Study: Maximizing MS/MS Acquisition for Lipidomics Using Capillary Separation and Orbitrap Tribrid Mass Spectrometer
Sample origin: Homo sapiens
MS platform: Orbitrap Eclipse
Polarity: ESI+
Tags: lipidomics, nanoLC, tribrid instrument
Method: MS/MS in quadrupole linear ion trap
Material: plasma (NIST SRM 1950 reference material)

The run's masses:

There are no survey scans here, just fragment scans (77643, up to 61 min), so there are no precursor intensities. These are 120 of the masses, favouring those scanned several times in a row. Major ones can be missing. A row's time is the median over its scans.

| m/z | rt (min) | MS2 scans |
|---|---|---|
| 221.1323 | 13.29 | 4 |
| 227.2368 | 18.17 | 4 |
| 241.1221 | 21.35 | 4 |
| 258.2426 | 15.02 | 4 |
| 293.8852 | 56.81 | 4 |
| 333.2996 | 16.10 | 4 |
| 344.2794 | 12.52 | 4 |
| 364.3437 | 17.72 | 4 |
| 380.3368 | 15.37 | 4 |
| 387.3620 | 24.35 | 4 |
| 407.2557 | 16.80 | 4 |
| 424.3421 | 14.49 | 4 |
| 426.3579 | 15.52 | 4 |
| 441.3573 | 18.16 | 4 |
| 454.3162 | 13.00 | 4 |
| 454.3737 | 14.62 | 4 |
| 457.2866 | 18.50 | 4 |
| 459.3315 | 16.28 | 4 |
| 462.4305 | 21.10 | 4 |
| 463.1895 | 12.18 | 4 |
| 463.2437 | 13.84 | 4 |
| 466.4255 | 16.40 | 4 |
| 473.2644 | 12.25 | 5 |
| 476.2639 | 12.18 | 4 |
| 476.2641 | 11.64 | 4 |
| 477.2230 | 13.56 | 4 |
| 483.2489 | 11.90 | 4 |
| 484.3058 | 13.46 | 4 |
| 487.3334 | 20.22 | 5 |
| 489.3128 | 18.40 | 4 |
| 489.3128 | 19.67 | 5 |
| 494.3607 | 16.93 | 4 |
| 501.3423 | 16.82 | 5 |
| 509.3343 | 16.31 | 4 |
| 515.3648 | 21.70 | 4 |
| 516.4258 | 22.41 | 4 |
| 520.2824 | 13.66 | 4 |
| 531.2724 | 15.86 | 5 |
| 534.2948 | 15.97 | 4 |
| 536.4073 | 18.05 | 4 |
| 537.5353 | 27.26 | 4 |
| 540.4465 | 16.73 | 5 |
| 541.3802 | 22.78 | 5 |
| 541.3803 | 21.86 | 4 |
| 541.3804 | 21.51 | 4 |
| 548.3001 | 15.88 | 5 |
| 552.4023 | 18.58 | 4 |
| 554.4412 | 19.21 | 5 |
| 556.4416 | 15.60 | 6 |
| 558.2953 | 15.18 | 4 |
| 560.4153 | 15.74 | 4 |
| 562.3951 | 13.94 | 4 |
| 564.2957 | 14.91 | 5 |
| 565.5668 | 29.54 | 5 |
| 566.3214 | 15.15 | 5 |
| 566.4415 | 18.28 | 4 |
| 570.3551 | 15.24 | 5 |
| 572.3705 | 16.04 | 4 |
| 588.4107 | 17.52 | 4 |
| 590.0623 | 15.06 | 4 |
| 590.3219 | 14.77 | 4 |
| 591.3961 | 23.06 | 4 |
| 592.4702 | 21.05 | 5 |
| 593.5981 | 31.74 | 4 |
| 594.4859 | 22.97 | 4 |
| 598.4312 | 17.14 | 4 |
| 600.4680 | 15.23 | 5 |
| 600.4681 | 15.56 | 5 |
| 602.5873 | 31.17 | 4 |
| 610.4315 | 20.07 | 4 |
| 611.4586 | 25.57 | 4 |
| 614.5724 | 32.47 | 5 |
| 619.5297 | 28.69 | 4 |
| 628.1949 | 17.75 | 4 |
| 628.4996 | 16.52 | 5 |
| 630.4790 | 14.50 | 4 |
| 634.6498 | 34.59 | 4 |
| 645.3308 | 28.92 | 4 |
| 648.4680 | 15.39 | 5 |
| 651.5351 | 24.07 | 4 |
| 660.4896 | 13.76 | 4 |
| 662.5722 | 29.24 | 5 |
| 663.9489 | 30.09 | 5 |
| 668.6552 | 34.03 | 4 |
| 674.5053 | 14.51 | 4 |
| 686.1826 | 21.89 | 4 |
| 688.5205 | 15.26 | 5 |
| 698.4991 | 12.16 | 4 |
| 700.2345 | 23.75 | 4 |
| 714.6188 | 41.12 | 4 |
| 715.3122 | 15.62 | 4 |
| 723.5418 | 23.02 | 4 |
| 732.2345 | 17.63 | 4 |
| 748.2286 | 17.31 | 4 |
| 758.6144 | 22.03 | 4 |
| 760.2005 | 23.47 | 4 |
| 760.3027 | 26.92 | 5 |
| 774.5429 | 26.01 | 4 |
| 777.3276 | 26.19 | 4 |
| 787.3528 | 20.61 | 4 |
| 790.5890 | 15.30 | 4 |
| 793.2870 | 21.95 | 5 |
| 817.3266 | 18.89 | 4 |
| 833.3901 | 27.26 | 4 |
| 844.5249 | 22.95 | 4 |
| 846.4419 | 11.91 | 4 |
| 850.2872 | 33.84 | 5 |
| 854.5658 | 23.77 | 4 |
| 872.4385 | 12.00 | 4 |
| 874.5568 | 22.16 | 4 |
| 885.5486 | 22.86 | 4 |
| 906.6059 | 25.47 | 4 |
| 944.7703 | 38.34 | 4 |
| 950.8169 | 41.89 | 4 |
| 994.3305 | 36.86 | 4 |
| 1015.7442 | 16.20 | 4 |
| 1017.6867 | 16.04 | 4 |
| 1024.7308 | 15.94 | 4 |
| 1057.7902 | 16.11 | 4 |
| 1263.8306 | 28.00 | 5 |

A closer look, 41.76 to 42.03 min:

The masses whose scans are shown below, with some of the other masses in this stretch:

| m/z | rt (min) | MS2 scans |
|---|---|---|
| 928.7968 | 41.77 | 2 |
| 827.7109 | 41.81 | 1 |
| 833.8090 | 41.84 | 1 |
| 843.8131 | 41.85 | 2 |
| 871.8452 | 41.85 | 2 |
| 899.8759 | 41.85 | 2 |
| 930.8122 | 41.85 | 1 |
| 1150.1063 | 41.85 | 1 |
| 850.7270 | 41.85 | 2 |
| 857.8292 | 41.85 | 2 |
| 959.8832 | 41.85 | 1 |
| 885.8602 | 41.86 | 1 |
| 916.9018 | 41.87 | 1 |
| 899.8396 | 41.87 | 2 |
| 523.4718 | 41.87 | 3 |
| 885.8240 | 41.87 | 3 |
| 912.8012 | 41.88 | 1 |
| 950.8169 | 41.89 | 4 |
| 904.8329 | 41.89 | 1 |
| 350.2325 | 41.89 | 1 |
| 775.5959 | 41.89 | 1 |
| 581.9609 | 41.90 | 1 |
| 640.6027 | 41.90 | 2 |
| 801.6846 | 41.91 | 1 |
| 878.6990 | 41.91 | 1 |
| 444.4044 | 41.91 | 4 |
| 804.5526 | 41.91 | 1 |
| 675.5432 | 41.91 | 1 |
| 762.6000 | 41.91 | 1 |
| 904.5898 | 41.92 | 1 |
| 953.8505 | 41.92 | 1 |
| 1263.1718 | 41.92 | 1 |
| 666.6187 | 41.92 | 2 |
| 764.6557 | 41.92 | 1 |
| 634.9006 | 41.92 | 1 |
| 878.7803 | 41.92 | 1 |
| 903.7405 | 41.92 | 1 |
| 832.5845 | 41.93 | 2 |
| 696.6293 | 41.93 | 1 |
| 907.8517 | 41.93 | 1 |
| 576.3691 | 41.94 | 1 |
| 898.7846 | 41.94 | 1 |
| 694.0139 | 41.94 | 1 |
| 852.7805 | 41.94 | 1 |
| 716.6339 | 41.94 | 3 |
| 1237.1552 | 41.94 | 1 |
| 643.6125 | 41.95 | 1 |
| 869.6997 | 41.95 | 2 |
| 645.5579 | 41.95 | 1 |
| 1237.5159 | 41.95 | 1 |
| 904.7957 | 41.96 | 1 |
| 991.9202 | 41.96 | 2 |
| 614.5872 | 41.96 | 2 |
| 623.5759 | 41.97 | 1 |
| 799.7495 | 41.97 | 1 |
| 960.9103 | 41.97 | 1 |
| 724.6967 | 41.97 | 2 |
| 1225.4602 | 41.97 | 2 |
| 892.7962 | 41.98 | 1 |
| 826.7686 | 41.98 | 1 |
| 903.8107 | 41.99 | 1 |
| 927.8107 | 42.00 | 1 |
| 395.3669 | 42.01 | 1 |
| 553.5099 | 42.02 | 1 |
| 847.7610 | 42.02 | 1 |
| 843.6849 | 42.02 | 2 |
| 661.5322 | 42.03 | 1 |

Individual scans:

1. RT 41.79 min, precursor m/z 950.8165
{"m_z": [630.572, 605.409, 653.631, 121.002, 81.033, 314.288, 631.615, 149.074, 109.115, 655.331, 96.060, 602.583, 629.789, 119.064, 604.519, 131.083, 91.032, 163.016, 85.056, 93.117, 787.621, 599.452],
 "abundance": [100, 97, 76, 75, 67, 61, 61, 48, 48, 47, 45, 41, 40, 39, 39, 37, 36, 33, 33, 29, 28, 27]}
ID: Composition C61H108NO6+; not identified further. Much of the strong signal is not assigned to this ion.

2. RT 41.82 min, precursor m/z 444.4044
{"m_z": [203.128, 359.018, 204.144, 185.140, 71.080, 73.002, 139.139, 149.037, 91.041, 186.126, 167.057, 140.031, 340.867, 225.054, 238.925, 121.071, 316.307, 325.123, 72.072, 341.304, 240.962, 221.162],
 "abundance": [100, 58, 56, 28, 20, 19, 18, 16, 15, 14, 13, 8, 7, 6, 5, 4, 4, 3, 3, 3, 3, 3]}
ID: Best ion formula, uncertain: C26H54NO4+. Much of the strong signal is not assigned to this ion.

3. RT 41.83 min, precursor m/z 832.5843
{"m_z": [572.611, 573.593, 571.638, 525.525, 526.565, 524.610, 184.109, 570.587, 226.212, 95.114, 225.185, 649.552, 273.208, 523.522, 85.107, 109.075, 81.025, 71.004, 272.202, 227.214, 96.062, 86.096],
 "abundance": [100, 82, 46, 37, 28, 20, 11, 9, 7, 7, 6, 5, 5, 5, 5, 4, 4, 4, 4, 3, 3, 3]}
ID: Likely the lipid PC 40:7 (C48H82NO8P, [M+H]+). This scan alone may not settle the call.
Peaks: m/z 184.109 C6H19NO3P+; m/z 225.185 C14H25O2+; m/z 523.522 C38H67+; m/z 525.525 C37H67N+•; m/z 572.611 C40H78N+; m/z 573.593 C40H77O+

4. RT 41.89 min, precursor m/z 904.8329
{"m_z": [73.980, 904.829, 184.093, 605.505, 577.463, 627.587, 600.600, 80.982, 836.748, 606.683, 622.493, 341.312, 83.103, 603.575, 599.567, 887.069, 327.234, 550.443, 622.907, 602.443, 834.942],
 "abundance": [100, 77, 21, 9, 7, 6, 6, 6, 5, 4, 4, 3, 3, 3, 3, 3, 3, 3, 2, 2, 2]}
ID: Best ion formula, uncertain: C57H110NO6+. Much of the strong signal is not assigned to this ion.

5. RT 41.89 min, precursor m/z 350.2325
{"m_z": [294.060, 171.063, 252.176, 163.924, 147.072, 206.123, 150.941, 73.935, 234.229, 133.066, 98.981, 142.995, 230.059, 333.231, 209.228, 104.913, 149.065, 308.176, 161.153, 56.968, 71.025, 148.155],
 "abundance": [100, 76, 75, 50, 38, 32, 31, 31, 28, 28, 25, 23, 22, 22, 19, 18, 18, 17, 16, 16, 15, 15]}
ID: Best ion formula, uncertain: C20H32NO4+. Much of the strong signal is not assigned to this ion.

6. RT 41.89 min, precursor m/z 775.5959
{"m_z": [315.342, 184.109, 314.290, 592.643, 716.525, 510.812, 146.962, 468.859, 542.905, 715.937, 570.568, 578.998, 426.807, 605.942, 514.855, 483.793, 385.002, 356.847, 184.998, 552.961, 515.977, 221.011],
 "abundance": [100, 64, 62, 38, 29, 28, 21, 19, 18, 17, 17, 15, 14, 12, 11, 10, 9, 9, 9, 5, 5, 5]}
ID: Best ion formula, uncertain: C42H84N2O8P+. Much of the strong signal is not assigned to this ion.

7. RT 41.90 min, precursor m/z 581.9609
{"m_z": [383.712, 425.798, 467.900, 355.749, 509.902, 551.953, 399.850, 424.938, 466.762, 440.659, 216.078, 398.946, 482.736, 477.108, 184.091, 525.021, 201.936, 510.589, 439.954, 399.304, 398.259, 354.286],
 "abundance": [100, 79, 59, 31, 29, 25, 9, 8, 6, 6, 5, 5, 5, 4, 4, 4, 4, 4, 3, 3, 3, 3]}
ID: Likely inorganic or metal-containing ion.

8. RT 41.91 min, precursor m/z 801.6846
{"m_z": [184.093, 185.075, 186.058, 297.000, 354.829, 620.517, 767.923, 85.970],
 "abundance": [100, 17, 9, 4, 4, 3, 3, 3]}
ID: Best ion formula, uncertain: C46H94N2O6P+.

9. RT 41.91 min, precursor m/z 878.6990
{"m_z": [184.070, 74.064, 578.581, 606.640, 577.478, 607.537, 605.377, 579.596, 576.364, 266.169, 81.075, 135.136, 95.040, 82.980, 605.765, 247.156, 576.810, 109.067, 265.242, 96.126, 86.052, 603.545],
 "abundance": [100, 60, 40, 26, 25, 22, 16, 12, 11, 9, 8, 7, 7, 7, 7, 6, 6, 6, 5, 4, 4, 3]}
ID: Best ion formula, uncertain: C52H97NO7P+.

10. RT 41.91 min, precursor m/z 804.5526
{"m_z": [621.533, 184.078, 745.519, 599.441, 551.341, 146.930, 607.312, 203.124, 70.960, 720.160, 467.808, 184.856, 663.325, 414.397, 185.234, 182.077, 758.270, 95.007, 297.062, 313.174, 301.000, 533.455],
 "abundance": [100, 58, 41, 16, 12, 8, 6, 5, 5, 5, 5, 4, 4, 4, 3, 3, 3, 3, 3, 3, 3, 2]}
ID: Best ion formula, uncertain: C46H79NO8P+.
Peaks: m/z 599.441 C34H64O6P+; m/z 621.533 C39H74O3P+

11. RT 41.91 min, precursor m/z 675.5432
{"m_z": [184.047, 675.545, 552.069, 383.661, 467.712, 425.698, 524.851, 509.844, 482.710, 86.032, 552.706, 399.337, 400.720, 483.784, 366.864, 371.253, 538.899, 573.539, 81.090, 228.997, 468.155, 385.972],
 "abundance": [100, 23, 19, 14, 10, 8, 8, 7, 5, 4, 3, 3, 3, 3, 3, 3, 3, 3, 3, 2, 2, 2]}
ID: Best ion formula, uncertain: C37H76N2O6P+.

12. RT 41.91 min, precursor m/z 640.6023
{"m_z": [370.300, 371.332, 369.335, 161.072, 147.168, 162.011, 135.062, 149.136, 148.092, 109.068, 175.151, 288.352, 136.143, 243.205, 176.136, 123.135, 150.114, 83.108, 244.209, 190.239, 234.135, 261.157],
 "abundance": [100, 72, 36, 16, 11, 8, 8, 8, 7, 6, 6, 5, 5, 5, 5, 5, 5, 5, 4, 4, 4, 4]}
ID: Composition C43H78NO2+; not identified further. This scan alone may not settle the call. Much of the strong signal is not assigned to this ion.

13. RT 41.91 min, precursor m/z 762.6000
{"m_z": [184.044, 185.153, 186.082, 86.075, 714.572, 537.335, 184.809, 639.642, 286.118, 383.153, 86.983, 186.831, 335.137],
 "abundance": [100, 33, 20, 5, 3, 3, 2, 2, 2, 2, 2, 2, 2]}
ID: Best ion formula, uncertain: C42H85NO8P+.

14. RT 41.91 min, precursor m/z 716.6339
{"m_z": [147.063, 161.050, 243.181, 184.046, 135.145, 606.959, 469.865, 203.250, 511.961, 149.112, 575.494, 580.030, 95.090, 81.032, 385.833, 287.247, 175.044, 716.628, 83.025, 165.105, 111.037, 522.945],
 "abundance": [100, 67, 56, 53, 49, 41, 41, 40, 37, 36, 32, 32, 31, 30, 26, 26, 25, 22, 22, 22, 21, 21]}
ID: Best ion formula, uncertain: C49H82NO2+. This scan alone may not settle the call. Much of the strong signal is not assigned to this ion.

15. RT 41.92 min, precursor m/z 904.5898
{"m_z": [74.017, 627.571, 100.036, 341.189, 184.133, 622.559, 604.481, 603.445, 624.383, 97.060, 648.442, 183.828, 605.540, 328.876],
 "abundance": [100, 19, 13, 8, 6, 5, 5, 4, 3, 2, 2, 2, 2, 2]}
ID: Best ion formula, uncertain: C47H87NO13P+. Much of the strong signal is not assigned to this ion.

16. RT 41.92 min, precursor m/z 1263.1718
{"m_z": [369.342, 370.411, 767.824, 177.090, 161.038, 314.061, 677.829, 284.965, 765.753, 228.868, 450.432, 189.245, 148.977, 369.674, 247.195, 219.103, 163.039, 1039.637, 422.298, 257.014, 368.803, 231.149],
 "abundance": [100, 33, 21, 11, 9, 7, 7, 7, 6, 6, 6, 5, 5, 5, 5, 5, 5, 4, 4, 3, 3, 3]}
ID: Composition C86H152NO4+; not identified further. This ion alone may not settle the call.

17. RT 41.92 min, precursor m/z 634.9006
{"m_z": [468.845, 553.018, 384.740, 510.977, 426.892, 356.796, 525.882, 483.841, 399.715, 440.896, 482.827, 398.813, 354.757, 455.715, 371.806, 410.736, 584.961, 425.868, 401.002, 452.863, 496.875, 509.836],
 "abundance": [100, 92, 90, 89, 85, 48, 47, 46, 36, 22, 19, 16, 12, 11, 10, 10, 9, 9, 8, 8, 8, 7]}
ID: Likely inorganic or metal-containing ion.

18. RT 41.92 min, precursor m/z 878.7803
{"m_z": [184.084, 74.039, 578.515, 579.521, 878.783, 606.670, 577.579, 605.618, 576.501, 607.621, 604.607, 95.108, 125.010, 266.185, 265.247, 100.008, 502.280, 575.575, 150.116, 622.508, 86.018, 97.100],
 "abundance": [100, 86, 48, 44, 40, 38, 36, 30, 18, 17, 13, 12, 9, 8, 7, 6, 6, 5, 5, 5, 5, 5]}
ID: Best ion formula, uncertain: C54H104NO7+. This ion alone may not settle the call.

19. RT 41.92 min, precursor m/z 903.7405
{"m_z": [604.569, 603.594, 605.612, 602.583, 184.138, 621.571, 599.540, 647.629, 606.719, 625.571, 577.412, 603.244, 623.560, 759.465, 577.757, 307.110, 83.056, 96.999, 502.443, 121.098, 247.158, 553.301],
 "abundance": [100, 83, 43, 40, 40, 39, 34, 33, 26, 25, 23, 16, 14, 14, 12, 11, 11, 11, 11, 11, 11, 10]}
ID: Best ion formula, uncertain: C57H100NaO6+. This ion alone may not settle the call.

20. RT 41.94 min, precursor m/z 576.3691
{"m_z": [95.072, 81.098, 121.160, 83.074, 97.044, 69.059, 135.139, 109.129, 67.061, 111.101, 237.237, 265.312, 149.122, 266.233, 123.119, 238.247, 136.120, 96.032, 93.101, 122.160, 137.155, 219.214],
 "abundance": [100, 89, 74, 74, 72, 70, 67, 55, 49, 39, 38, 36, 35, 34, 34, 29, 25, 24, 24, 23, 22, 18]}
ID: No formula scored well. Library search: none.

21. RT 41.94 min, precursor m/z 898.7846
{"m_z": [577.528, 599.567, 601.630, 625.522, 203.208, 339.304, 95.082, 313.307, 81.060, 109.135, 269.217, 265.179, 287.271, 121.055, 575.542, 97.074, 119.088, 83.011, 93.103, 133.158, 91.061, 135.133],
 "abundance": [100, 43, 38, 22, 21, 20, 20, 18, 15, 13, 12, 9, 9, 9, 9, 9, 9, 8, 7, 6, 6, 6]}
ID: Best ion formula, uncertain: C57H104NO6+.

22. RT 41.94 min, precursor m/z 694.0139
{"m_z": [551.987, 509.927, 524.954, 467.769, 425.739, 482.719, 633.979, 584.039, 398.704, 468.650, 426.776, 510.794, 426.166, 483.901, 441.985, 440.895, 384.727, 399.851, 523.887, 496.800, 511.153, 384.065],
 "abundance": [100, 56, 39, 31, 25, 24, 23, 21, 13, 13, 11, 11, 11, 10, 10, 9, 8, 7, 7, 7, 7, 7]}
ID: Likely inorganic or metal-containing ion.

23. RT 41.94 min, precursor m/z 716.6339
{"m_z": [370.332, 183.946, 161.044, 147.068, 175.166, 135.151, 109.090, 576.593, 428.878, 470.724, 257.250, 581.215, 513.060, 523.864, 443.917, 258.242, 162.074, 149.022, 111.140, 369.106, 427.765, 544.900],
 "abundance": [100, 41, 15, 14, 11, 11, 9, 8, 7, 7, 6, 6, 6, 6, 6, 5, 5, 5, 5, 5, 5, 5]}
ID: Composition C49H82NO2+; not identified further. This scan alone may not settle the call. Much of the strong signal is not assigned to this ion.

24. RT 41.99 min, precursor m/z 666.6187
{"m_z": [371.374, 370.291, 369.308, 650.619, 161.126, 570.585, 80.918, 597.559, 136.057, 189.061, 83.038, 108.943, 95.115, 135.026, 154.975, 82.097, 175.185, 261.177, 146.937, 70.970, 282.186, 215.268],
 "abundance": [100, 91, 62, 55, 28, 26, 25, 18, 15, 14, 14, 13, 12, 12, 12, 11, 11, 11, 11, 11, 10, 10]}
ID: Best ion formula, uncertain: C45H80NO2+. This scan alone may not settle the call. Much of the strong signal is not assigned to this ion.

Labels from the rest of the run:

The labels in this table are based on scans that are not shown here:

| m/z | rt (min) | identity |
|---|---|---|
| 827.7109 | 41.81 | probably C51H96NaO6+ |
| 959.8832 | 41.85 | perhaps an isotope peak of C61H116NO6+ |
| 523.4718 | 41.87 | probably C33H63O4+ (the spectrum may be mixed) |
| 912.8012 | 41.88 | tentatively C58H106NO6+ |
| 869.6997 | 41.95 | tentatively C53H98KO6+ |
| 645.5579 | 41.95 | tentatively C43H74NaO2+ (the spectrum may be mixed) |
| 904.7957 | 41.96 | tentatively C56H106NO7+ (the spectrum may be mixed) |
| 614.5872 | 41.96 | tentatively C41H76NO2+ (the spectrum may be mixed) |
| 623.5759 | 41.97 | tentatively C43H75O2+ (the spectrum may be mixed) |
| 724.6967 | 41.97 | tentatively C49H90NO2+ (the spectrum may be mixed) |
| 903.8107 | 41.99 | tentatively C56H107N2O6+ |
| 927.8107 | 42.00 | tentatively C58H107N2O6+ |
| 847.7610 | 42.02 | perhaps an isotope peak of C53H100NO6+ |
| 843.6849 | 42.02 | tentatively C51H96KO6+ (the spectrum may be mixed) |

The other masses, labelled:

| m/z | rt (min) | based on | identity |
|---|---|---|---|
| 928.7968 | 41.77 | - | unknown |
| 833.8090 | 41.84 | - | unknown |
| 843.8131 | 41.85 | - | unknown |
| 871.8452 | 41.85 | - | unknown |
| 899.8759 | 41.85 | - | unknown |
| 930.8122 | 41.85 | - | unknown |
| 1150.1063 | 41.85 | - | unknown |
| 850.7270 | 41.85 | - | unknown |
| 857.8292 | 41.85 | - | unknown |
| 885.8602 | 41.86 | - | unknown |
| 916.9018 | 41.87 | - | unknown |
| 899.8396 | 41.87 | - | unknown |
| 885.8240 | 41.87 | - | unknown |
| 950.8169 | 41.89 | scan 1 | probably C61H108NO6+ (the spectrum may be mixed) |
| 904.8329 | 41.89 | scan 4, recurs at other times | tentatively C57H110NO6+ (the spectrum may be mixed) (perhaps background, or a peak's tail) |
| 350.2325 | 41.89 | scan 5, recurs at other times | tentatively C20H32NO4+ (the spectrum may be mixed) (perhaps background, or a peak's tail) |
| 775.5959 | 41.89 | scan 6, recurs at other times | tentatively C42H84N2O8P+ (the spectrum may be mixed) (perhaps background, or a peak's tail) |
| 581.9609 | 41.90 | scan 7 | probably an inorganic or metal-containing ion |
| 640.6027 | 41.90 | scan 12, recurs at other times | probably C43H78NO2+ (the spectrum may be mixed) (perhaps background, or a peak's tail) |
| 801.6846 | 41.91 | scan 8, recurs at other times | tentatively C46H94N2O6P+ (perhaps background, or a peak's tail) |
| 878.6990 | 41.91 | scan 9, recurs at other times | tentatively C52H97NO7P+ (perhaps background, or a peak's tail) |
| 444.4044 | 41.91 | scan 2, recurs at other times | tentatively C26H54NO4+ (the spectrum may be mixed) (perhaps background, or a peak's tail) |
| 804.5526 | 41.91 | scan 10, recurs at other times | tentatively C46H79NO8P+ (perhaps background, or a peak's tail) |
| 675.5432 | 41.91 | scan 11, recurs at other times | tentatively C37H76N2O6P+ (perhaps background, or a peak's tail) |
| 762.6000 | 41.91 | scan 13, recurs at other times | tentatively C42H85NO8P+ (perhaps background, or a peak's tail) |
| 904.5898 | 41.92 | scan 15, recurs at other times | tentatively C47H87NO13P+ (the spectrum may be mixed) (perhaps background, or a peak's tail) |
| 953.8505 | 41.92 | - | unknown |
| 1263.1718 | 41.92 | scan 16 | probably C86H152NO4+ |
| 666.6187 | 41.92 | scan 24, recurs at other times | tentatively C45H80NO2+ (the spectrum may be mixed) (perhaps background, or a peak's tail) |
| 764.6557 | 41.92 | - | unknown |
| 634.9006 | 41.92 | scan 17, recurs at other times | probably an inorganic or metal-containing ion (perhaps background, or a peak's tail) |
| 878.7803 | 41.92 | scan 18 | tentatively C54H104NO7+ |
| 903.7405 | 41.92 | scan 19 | tentatively C57H100NaO6+ |
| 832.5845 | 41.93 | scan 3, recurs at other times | likely PC 40:7, C48H82NO8P [M+H]+ (perhaps background, or a peak's tail) |
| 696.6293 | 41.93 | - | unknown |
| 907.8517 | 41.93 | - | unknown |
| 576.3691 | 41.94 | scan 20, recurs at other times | unknown (perhaps background, or a peak's tail) |
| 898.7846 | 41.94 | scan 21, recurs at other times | tentatively C57H104NO6+ (perhaps background, or a peak's tail) |
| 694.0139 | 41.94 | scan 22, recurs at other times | probably an inorganic or metal-containing ion (perhaps background, or a peak's tail) |
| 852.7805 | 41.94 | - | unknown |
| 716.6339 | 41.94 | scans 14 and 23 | tentatively C49H82NO2+ (the spectrum may be mixed) |
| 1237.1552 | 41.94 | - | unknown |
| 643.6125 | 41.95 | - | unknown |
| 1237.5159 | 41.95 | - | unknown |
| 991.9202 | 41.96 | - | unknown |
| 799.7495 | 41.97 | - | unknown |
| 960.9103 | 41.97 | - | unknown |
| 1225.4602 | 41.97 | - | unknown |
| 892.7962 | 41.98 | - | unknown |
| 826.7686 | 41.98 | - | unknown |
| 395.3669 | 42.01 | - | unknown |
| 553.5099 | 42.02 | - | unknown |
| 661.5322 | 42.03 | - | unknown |